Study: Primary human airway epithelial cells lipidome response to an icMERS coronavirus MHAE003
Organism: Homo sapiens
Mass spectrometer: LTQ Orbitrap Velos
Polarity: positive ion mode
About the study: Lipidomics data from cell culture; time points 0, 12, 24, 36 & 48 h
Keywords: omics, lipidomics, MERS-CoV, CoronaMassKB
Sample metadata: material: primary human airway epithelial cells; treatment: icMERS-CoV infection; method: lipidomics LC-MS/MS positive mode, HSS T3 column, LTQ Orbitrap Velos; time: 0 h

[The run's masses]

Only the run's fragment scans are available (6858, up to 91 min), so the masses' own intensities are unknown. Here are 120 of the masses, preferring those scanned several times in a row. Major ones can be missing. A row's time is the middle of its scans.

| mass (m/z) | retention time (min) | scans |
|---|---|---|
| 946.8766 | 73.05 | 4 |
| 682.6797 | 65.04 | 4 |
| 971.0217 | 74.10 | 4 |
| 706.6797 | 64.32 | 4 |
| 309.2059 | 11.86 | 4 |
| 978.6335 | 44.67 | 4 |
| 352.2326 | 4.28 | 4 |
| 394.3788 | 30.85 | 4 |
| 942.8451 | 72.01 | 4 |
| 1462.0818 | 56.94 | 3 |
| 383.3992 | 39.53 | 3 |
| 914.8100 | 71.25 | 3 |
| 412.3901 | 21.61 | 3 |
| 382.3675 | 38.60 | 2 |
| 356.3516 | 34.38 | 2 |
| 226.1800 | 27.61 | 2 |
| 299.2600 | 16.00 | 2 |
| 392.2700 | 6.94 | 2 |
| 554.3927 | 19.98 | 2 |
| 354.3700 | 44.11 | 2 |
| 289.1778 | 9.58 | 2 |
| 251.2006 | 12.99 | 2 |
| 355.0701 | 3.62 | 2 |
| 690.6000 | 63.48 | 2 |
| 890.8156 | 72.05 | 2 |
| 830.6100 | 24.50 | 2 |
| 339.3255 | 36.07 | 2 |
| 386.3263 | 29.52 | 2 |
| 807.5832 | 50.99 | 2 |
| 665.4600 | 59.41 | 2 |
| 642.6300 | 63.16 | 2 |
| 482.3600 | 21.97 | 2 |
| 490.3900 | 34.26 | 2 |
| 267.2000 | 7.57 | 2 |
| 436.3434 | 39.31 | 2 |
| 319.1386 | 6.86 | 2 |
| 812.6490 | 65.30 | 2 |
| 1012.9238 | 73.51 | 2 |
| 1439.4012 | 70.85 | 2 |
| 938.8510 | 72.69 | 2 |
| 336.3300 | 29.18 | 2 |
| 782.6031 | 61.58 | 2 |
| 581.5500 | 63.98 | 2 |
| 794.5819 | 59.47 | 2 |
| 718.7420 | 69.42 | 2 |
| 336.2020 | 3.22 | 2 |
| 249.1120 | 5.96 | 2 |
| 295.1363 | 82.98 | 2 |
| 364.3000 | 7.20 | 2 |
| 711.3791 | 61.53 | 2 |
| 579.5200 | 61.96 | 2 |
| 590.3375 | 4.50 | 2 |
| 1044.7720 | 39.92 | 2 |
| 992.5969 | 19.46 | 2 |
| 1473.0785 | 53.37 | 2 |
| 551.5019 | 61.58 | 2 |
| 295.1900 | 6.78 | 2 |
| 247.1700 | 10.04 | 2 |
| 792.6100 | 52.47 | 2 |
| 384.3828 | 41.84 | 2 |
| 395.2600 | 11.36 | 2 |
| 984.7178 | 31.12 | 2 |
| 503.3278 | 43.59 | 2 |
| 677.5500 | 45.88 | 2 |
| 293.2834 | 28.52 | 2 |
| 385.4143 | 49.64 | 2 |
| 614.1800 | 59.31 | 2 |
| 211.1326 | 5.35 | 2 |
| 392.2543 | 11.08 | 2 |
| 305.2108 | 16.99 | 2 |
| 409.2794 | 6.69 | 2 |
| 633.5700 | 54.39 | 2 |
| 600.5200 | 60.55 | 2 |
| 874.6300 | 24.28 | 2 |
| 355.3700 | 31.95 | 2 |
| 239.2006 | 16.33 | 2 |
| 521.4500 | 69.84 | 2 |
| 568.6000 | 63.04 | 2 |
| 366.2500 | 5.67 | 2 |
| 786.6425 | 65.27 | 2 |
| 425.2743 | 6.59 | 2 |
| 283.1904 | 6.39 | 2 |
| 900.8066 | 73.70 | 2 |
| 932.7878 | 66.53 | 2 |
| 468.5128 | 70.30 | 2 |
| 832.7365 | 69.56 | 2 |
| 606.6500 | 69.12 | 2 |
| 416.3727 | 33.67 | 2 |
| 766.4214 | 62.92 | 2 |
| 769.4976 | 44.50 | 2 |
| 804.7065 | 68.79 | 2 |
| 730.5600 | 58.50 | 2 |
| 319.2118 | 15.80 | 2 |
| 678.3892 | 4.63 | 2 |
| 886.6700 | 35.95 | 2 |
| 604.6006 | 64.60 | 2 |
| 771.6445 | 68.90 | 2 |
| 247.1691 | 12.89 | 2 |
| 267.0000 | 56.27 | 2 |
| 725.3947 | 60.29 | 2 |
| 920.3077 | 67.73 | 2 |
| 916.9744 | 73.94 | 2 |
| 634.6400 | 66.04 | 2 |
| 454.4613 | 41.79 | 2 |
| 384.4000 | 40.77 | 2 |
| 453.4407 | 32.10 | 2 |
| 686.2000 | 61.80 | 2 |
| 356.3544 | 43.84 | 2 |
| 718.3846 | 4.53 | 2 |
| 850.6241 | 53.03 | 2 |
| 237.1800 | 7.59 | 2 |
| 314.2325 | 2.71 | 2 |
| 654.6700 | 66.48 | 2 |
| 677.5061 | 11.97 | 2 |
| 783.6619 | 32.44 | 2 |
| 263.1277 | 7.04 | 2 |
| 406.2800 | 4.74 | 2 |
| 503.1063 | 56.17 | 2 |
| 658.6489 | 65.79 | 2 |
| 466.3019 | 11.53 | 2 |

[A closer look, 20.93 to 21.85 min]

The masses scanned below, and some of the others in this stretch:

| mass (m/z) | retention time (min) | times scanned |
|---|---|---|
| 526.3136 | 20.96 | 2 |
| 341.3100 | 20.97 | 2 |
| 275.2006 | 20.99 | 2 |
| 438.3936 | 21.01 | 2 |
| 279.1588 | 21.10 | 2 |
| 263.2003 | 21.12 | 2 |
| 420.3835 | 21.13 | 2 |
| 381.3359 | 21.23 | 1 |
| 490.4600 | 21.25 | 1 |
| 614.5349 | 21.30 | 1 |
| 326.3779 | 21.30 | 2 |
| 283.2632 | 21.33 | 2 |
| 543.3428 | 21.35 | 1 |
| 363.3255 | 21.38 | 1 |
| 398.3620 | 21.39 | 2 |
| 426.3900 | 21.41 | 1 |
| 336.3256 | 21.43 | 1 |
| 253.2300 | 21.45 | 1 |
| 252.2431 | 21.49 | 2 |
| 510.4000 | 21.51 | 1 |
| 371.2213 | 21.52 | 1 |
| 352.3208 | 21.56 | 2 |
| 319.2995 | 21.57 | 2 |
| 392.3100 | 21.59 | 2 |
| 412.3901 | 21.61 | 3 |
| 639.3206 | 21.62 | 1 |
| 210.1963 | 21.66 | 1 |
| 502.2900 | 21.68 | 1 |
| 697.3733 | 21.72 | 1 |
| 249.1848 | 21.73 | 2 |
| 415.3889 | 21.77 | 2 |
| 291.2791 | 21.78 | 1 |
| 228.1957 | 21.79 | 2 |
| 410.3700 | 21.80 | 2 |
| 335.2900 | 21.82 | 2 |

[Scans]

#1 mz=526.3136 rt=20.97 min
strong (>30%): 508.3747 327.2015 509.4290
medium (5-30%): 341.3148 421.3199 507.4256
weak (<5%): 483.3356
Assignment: Best ion formula, uncertain: C24H49NO9P+. Much of the strong signal is not assigned to this ion.

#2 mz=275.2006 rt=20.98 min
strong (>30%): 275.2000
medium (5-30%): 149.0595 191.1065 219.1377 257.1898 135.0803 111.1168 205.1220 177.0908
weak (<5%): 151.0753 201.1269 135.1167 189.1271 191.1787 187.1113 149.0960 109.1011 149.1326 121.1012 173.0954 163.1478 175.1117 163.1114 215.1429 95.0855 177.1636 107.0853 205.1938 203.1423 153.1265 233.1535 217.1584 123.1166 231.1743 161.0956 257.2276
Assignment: The ion is C18H27O2+.
Peak assignments: 95.0855 C7H11+; 107.0853 C8H11+; 109.1011 C8H13+; 111.1168 C8H15+; 121.1012 C9H13+; 123.1166 C9H15+; 135.0803 C9H11O+; 135.1167 C10H15+; 149.0595 C9H9O2+; 149.0960 C10H13O+; 149.1326 C11H17+; 151.0753 C9H11O2+; 153.1265 C10H17O+; 163.1114 C11H15O+; 163.1478 C12H19+; 173.0954 C12H13O+; 175.1117 C12H15O+; 177.0908 C11H13O2+ (C7H14 lost); 177.1636 C13H21+ (C5H6O2 lost); 187.1113 C13H15O+ (C5H12O lost); 189.1271 C13H17O+ (C5H10O lost); 191.1065 C12H15O2+ (C6H12 lost); 191.1787 C14H23+ (C4H4O2 lost); 201.1269 C14H17O+ (C4H10O lost); 203.1423 C14H19O+ (C4H8O lost); 205.1220 C13H17O2+ (C5H10 lost); 205.1938 C15H25+ (C3H2O2 lost); 215.1429 C15H19O+ (C3H8O lost); 217.1584 C15H21O+ (C3H6O lost); 219.1377 C14H19O2+ (C4H8 lost); 233.1535 C15H21O2+ (C3H6 lost); 257.1898 C18H25O+ (H2O lost); 275.2000 C18H27O2+ precursor

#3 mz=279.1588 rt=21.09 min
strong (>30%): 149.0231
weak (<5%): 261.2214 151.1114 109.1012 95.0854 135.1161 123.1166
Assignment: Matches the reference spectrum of Dibutyl phthalate. Formula C16H22O4, ion [M+H]+, structure CCCCOC(=O)c1ccccc1C(=O)OCCCC. No standard was run, so an isomer is possible. (Benzenoids / Benzene and substituted derivatives).
Peak assignments: 95.0854 C7H11+; 109.1012 C8H13+; 123.1166 C9H15+; 135.1161 C10H15+; 149.0231 C8H5O3+

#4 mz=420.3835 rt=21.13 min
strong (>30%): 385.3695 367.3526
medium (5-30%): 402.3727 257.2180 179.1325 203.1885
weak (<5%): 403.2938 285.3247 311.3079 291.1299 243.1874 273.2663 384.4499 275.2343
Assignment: The ion is C27H50NO2+.
Structure candidates, most likely first: 25-Hydroxycholesterol, CC(CCCC(C)(C)O)C1CCC2C3CC=C4CC(O)CCC4(C)C3CCC12C as [M+NH4]+: 7%; 7alpha-Hydroxycholesterol, CC(C)CCCC(C)C1CCC2C3C(O)C=C4CC(O)CCC4(C)C3CCC12C as [M+NH4]+: 5%; CCCCC(C)CC(O)C=CC1C(O)CC2C=C(CCCCCN(CC)CC)CC21 as [M+H]+: 4%; not listed: 84%
Peak assignments: 385.3695 C27H47N+•; 402.3727 C27H48NO+ (H2O lost)

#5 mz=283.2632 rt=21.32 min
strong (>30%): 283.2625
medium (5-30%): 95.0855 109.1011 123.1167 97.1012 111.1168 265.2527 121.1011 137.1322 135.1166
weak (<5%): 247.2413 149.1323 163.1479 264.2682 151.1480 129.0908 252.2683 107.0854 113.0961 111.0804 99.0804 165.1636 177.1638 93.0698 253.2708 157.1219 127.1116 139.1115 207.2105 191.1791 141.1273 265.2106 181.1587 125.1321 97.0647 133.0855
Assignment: The ion is C18H35O2+.
Peak assignments: 93.0698 C7H9+; 95.0855 C7H11+; 97.0647 C6H9O+; 97.1012 C7H13+; 99.0804 C6H11O+; 107.0854 C8H11+; 109.1011 C8H13+; 111.0804 C7H11O+; 111.1168 C8H15+; 113.0961 C7H13O+; 121.1011 C9H13+; 123.1167 C9H15+; 125.1321 C9H17+; 127.1116 C8H15O+; 129.0908 C7H13O2+; 135.1166 C10H15+; 137.1322 C10H17+; 139.1115 C9H15O+; 141.1273 C9H17O+; 149.1323 C11H17+; 151.1480 C11H19+; 157.1219 C9H17O2+; 165.1636 C12H21+; 181.1587 C12H21O+; 207.2105 C15H27+ (C3H8O2 lost); 247.2413 C18H31+ (2 H2O lost); 265.2527 C18H33O+ (H2O lost); 283.2625 C18H35O2+ precursor

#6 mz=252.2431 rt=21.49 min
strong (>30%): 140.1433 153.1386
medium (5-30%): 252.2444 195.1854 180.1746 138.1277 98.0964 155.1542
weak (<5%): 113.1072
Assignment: Likely formula C15H29N3 ([M+H]+, ion C15H30N3+).
Peak assignments: 98.0964 C6H12N+; 138.1277 C9H16N+; 140.1433 C9H18N+; 153.1386 C9H17N2+ (C6H13N lost); 155.1542 C9H19N2+ (C6H11N lost); 180.1746 C12H22N+ (C3H8N2 lost); 195.1854 C12H23N2+ (C3H7N lost); 252.2444 C15H30N3+ precursor

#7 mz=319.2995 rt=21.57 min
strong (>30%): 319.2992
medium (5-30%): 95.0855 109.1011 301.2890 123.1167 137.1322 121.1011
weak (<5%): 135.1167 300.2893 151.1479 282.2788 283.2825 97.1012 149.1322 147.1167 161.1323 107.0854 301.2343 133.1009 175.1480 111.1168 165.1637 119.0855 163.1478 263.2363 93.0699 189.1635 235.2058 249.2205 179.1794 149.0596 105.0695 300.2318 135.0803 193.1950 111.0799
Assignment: The ion is C22H39O+. Class: Fatty Acyls.
Peak assignments: 93.0699 C7H9+; 95.0855 C7H11+; 97.1012 C7H13+; 105.0695 C8H9+; 107.0854 C8H11+; 109.1011 C8H13+; 111.0799 C7H11O+; 111.1168 C8H15+; 119.0855 C9H11+; 121.1011 C9H13+; 123.1167 C9H15+; 133.1009 C10H13+; 135.0803 C9H11O+; 135.1167 C10H15+; 137.1322 C10H17+; 147.1167 C11H15+; 149.1322 C11H17+; 151.1479 C11H19+; 161.1323 C12H17+; 163.1478 C12H19+; 165.1637 C12H21+; 175.1480 C13H19+; 179.1794 C13H23+; 189.1635 C14H21+; 193.1950 C14H25+; 235.2058 C16H27O+ (C6H12 lost); 249.2205 C17H29O+ (C5H10 lost); 263.2363 C18H31O+ (C4H8 lost); 301.2890 C22H37+ (H2O lost); 319.2992 C22H39O+ precursor

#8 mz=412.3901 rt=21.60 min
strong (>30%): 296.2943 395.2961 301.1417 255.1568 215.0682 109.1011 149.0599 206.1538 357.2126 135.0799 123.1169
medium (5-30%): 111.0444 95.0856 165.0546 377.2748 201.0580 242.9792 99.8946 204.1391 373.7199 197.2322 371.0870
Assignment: Low-mass fragments fit 123.1169 C9H15+, 111.0444 C6H7O2+, 109.1011 C8H13+, 95.0856 C7H11+. No formula scored well. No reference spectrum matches.

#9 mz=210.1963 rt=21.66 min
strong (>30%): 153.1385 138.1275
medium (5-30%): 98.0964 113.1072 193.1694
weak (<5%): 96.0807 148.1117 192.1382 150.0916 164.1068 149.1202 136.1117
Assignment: Likely formula C12H23N3 ([M+H]+, ion C12H24N3+).
Peak assignments: 96.0807 C6H10N+; 98.0964 C6H12N+; 113.1072 C6H13N2+ (C6H11N lost); 138.1275 C9H16N+ (C3H8N2 lost); 153.1385 C9H17N2+ (C3H7N lost); 193.1694 C12H21N2+ (NH3 lost)

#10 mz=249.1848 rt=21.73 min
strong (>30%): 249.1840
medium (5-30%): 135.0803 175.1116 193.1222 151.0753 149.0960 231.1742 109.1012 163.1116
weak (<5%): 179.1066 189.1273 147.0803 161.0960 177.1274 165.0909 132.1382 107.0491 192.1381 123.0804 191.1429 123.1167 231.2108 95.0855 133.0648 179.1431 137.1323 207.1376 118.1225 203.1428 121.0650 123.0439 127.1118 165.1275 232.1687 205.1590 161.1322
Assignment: Likely formula C16H24O2 ([M+H]+, ion C16H25O2+).
Peak assignments: 95.0855 C7H11+; 107.0491 C7H7O+; 109.1012 C8H13+; 123.0804 C8H11O+; 123.1167 C9H15+; 133.0648 C9H9O+; 135.0803 C9H11O+; 137.1323 C10H17+; 147.0803 C10H11O+; 149.0960 C10H13O+; 151.0753 C9H11O2+ (C7H14 lost); 161.0960 C11H13O+ (C5H12O lost); 163.1116 C11H15O+ (C5H10O lost); 165.0909 C10H13O2+ (C6H12 lost); 175.1116 C12H15O+ (C4H10O lost); 177.1274 C12H17O+ (C4H8O lost); 179.1066 C11H15O2+ (C5H10 lost); 179.1431 C12H19O+ (C4H6O lost); 189.1273 C13H17O+ (C3H8O lost); 191.1429 C13H19O+ (C3H6O lost); 193.1222 C12H17O2+ (C4H8 lost); 231.1742 C16H23O+ (H2O lost); 249.1840 C16H25O2+ precursor

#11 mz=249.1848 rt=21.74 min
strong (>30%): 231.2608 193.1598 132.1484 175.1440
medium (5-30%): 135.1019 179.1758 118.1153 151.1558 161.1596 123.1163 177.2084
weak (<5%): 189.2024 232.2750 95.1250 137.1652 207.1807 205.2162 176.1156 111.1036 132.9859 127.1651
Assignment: Best ion formula, uncertain: C16H25O2+. This scan alone may not settle the call. Much of the strong signal is not assigned to this ion.

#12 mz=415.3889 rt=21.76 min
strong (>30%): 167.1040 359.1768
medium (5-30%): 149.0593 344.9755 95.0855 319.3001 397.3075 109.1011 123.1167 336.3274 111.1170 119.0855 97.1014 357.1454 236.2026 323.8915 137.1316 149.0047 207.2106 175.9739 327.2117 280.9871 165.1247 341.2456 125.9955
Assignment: Low-mass fragments fit 137.1316 C10H17+, 123.1167 C9H15+, 119.0855 C9H11+, 111.1170 C8H15+, 109.1011 C8H13+, 97.1014 C7H13+, 95.0855 C7H11+. No formula scored well. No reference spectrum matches.

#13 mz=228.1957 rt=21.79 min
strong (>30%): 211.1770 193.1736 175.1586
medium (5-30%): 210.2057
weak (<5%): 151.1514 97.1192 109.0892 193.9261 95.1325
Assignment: The ion is C13H26NO2+. This scan alone may not settle the call. Much of the strong signal is not assigned to this ion.

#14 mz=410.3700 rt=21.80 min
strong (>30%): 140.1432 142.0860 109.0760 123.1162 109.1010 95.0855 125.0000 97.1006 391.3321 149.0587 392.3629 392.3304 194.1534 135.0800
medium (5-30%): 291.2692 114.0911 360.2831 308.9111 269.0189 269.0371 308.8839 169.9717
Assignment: Low-mass fragments fit 140.1432 C9H18N+, 123.1162 C9H15+, 109.1010 C8H13+, 109.0760 C6H9N2+, 97.1006 C7H13+, 95.0855 C7H11+. No formula scored well. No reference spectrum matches.

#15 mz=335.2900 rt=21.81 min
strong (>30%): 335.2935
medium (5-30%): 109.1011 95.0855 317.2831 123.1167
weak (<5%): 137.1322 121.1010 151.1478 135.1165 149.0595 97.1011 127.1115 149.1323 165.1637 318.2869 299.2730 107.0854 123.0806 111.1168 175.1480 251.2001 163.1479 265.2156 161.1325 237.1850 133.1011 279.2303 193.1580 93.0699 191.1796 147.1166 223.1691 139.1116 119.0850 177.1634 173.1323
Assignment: Low-mass fragments fit 135.1165 C10H15+, 133.1011 C10H13+, 123.1167 C9H15+, 123.0806 C8H11O+, 121.1010 C9H13+, 119.0850 C9H11+, 111.1168 C8H15+, 109.1011 C8H13+, 107.0854 C8H11+, 97.1011 C7H13+, 95.0855 C7H11+, 93.0699 C7H9+. No formula scored well. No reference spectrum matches.

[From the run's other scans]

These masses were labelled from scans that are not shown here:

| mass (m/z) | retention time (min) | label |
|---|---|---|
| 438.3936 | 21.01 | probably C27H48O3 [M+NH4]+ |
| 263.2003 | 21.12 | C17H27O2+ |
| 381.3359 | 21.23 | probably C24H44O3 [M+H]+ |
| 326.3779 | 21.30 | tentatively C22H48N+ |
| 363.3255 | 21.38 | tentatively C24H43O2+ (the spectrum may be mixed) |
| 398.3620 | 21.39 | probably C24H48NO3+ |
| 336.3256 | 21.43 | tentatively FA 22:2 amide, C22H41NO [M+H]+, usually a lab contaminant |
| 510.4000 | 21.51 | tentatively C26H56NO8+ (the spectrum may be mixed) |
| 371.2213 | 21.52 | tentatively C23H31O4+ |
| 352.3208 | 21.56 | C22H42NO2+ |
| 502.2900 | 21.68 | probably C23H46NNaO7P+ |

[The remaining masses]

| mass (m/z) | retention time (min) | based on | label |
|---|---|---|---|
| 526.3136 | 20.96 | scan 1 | tentatively C24H49NO9P+ (the spectrum may be mixed) |
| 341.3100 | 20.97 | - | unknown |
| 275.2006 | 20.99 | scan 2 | C18H27O2+ |
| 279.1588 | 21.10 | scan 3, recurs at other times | putatively Dibutyl phthalate or an isomer, C16H22O4 [M+H]+, usually a lab contaminant (perhaps background, or a peak's tail) |
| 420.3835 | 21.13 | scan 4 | C27H50NO2+ |
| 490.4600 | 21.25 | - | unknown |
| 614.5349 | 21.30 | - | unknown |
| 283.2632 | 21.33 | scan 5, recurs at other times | C18H35O2+ (perhaps background, or a peak's tail) |
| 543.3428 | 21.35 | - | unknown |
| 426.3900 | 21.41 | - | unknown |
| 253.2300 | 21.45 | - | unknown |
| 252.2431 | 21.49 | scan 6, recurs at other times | probably C15H29N3 [M+H]+ (perhaps background, or a peak's tail) |
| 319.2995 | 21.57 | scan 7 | C22H39O+ |
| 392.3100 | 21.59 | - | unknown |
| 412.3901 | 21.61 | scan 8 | unknown |
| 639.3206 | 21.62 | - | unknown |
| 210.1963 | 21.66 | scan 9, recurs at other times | probably C12H23N3 [M+H]+ (perhaps background, or a peak's tail) |
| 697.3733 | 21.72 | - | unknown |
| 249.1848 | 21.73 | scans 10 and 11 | probably C16H24O2 [M+H]+ |
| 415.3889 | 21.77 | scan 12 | unknown |
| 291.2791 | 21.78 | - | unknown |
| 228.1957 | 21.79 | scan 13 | probably C13H26NO2+ (the spectrum may be mixed) |
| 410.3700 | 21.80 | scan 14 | unknown |
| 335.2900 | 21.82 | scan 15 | unknown |